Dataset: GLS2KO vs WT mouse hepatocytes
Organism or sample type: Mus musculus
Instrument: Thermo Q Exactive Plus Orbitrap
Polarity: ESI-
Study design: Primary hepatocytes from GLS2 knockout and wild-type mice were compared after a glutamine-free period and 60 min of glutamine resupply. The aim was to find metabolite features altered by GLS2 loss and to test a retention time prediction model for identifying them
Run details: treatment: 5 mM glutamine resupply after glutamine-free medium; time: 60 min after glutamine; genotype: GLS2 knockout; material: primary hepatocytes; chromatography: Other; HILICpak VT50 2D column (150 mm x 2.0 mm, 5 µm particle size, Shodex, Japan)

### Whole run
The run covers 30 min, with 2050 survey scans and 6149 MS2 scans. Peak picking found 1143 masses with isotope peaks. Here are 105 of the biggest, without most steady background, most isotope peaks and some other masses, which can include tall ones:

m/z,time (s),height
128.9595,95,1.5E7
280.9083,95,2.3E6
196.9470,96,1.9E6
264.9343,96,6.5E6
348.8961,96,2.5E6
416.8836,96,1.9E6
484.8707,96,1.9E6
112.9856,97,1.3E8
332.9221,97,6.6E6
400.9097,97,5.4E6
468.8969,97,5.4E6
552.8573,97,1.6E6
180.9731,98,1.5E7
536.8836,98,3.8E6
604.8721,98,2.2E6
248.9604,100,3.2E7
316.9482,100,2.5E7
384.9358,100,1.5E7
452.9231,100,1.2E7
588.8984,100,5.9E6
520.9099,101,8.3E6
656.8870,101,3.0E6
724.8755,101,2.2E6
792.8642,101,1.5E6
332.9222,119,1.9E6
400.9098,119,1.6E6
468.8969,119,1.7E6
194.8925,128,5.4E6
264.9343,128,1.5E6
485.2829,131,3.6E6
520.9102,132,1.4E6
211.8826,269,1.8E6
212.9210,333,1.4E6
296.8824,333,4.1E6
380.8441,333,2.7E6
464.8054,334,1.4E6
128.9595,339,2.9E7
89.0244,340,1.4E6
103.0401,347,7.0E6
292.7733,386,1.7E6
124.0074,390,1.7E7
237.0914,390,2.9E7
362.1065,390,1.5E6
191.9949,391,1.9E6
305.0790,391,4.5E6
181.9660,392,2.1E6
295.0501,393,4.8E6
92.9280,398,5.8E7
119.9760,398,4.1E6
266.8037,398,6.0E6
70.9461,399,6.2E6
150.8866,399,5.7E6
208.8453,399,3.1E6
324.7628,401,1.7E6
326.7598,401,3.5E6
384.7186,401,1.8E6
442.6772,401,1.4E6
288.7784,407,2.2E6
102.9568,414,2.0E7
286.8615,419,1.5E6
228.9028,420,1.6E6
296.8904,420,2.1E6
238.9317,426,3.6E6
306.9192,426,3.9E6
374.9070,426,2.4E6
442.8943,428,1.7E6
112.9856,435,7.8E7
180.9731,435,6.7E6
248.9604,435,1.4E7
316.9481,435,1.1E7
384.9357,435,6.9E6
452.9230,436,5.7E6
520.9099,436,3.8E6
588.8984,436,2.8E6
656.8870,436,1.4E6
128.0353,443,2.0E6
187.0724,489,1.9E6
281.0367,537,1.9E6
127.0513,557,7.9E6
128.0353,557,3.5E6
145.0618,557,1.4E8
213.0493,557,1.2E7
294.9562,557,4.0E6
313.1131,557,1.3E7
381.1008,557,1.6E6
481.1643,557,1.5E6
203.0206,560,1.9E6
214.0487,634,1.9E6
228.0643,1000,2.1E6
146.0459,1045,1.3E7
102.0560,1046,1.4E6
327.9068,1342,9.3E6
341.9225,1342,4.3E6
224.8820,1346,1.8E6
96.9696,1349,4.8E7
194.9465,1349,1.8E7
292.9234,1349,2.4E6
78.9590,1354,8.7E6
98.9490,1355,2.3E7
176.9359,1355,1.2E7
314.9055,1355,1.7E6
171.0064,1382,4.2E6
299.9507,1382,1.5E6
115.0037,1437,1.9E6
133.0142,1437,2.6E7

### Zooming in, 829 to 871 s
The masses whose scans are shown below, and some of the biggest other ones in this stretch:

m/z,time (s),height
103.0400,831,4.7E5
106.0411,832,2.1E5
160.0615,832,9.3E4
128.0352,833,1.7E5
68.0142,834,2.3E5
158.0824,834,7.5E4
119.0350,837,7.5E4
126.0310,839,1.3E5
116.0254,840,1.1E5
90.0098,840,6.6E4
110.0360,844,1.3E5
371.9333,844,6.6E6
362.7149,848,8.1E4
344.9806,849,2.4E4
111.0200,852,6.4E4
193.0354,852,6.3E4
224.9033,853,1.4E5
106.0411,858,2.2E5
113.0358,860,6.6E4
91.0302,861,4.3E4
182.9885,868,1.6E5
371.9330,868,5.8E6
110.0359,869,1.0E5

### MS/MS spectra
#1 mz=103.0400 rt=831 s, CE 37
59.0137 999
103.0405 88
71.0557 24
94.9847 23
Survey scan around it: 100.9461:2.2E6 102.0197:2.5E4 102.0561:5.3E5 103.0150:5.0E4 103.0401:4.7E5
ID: Ion formula C4H7O3-; adduct and structure open.

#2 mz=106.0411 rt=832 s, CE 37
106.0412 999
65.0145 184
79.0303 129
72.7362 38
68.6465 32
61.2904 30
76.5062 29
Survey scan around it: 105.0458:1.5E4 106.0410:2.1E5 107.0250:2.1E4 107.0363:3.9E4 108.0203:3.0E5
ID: Mass differences fit HCN to 79.0303. C5H4N3-; most likely C5H5N3 as [M-H]-. No structure assigned.

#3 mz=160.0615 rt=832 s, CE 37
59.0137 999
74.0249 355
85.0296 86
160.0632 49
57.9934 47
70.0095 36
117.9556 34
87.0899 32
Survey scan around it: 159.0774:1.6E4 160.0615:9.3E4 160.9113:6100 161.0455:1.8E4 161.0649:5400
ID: Ion formula C6H10NO4-; adduct and structure open.

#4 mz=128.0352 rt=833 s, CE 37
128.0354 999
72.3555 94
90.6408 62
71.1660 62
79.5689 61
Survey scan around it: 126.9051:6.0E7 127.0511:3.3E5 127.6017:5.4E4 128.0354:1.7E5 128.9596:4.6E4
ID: Best ion formula, uncertain: C5H6NO3-. Another ion of the same compound would help confirm this.

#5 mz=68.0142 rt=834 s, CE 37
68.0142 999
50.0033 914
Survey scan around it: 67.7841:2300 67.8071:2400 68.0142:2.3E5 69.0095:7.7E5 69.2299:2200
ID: Mass differences fit H2O to 50.0033. C3H2NO-; most likely C3H3NO as [M-H]-. No structure assigned.
Chance of each structure for C3H3NO [M-H]-:
- Propiolamide, C#CC(N)=O: 0.07
- 2-aminocycloprop-2-en-1-one, Nc1cc1=O: 0.07
- 3-iminoprop-2-enal, N=C=CC=O: 0.05
- something else: 0.81

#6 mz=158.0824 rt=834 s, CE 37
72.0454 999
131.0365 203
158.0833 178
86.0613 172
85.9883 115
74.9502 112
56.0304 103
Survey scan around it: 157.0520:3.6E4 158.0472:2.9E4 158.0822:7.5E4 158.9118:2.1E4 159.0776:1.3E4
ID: C7H12NO3-; most likely C7H13NO3 as [M-H]-. No structure assigned.

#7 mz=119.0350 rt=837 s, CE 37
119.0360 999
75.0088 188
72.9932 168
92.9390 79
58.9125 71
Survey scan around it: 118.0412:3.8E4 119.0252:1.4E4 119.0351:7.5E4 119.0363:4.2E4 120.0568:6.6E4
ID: C4H7O4-; most likely C4H8O4 as [M-H]-. No structure assigned.
Chance of each structure for C4H8O4 [M-H]-:
- 4-Deoxythreonic acid, CC(O)C(O)C(=O)O: 0.37
- 2,4-dihydroxybutanoic acid, O=C(O)C(O)CCO: 0.06
- 2-ethylperoxyacetic acid, CCOOCC(=O)O (in silico): 0.03
- something else: 0.54

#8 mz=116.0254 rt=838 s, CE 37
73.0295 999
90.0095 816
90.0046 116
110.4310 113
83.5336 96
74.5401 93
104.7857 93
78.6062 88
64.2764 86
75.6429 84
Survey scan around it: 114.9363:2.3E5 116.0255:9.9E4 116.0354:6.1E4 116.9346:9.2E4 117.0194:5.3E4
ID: Ion formula C6H2N3-; adduct and structure open. This scan alone may not settle the call. Some main peaks are unassigned, so the spectrum may be mixed.

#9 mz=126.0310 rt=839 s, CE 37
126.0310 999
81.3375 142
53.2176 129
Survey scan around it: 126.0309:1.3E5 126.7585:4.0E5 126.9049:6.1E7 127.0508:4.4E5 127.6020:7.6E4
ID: Best ion formula, uncertain: C4H4N3O2-. Another ion of the same compound would help confirm this. The spectrum may be mixed.

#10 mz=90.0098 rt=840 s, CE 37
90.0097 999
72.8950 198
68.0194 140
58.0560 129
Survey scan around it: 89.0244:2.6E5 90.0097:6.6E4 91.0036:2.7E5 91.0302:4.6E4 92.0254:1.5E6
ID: Ion formula C4N3-; adduct and structure open. Another ion of the same compound would help confirm this.

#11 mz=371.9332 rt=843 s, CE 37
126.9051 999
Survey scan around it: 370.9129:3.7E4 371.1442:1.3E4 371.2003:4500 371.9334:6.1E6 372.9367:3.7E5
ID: Reads as inorganic or metal-containing ion.

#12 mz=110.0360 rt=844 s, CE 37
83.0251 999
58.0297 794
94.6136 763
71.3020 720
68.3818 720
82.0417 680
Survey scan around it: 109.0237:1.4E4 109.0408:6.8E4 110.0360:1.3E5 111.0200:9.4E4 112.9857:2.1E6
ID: Mass differences fit HCN to 83.0251, CO to 82.0417. C4H4N3O-; most likely C4H5N3O as [M-H]-. No structure assigned.

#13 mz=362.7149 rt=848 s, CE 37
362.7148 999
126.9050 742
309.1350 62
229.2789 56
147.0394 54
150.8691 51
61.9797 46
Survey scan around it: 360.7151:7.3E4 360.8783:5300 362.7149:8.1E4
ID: Reads as inorganic or metal-containing ion.

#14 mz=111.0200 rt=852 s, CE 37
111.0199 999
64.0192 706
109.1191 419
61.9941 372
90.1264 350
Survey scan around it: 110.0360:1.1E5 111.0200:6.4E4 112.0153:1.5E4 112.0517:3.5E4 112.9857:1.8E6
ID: Ion formula C4H3N2O2-; adduct and structure open.

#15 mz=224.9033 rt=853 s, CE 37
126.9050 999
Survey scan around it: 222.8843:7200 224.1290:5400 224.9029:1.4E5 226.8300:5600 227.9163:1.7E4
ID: Reads as inorganic or metal-containing ion.

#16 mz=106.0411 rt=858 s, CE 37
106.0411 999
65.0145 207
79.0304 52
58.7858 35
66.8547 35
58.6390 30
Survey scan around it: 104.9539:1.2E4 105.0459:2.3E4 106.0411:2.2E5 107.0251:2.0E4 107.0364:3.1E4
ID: Mass differences fit HCN to 79.0304. C5H4N3-; most likely C5H5N3 as [M-H]-. No structure assigned.

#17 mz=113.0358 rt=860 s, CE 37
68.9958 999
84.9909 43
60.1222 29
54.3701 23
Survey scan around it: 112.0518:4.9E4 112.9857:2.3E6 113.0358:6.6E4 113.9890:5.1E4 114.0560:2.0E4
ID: C4H5N2O2-; most likely C4H6N2O2 as [M-H]-. No structure assigned. Some main peaks are unassigned, so the spectrum may be mixed. The spectrum may be mixed.

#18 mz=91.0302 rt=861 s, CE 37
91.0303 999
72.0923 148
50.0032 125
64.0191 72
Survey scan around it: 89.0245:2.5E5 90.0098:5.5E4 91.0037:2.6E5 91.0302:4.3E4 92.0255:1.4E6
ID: Mass differences fit HCN to 64.0191. C5H3N2-; most likely C5H4N2 as [M-H]-. No structure assigned. The spectrum may be mixed.
Chance of each structure for C5H4N2 [M-H]-:
- Pyrrole-2-carbonitrile, N#Cc1ccc[nH]1: 0.42
- 1H-pyrrole-3-carbonitrile, N#Cc1cc[nH]c1: 0.07
- 4-isocyanobuta-1,3-dien-1-imine, [C-]#[N+]C=CC=C=N: 0.04
- something else: 0.47

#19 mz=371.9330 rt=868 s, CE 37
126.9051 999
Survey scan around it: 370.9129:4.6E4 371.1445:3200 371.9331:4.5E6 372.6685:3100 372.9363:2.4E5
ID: Reads as inorganic or metal-containing ion.

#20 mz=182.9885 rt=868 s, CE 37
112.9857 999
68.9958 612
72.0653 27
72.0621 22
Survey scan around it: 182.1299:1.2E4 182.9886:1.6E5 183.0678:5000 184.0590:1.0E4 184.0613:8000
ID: Ion formula C3HF6O2-; adduct and structure open.

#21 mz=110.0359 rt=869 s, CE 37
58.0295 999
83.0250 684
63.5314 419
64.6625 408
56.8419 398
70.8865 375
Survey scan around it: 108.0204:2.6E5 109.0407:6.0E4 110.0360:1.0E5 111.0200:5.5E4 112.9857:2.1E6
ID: Mass differences fit HCN to 83.0250. C4H4N3O-; most likely C4H5N3O as [M-H]-. No structure assigned.

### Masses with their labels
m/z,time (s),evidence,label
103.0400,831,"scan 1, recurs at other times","C4H7O3- (perhaps background, or a peak's tail)"
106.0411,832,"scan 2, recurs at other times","probably C5H5N3 [M-H]- (perhaps background, or a peak's tail)"
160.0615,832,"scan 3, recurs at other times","C6H10NO4- (perhaps background, or a peak's tail)"
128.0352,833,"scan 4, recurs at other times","tentatively C5H6NO3- (perhaps background, or a peak's tail)"
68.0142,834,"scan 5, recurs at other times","probably C3H3NO [M-H]- (perhaps background, or a peak's tail)"
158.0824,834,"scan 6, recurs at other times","probably C7H13NO3 [M-H]- (perhaps background, or a peak's tail)"
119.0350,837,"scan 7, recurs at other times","probably C4H8O4 [M-H]- (perhaps background, or a peak's tail)"
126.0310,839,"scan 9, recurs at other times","tentatively C4H4N3O2- (the spectrum may be mixed) (perhaps background, or a peak's tail)"
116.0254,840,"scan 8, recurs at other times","probably C6H2N3- (the spectrum may be mixed) (perhaps background, or a peak's tail)"
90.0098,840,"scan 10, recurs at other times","probably C4N3- (perhaps background, or a peak's tail)"
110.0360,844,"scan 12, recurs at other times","probably C4H5N3O [M-H]- (perhaps background, or a peak's tail)"
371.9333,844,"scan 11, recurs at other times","probably an inorganic or metal-containing ion (perhaps background, or a peak's tail)"
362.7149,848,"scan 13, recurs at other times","probably an inorganic or metal-containing ion (perhaps background, or a peak's tail)"
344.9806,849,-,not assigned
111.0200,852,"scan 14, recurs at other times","probably C4H3N2O2- (perhaps background, or a peak's tail)"
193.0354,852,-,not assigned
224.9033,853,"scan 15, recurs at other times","probably an inorganic or metal-containing ion (perhaps background, or a peak's tail)"
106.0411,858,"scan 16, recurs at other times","probably C5H5N3 [M-H]- (perhaps background, or a peak's tail)"
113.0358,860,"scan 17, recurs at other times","probably C4H6N2O2 [M-H]- (the spectrum may be mixed) (perhaps background, or a peak's tail)"
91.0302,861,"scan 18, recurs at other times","probably C5H4N2 [M-H]- (the spectrum may be mixed) (perhaps background, or a peak's tail)"
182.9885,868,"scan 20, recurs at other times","C3HF6O2- (perhaps background, or a peak's tail)"
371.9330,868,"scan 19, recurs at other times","probably an inorganic or metal-containing ion (perhaps background, or a peak's tail)"
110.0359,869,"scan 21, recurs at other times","probably C4H5N3O [M-H]- (perhaps background, or a peak's tail)"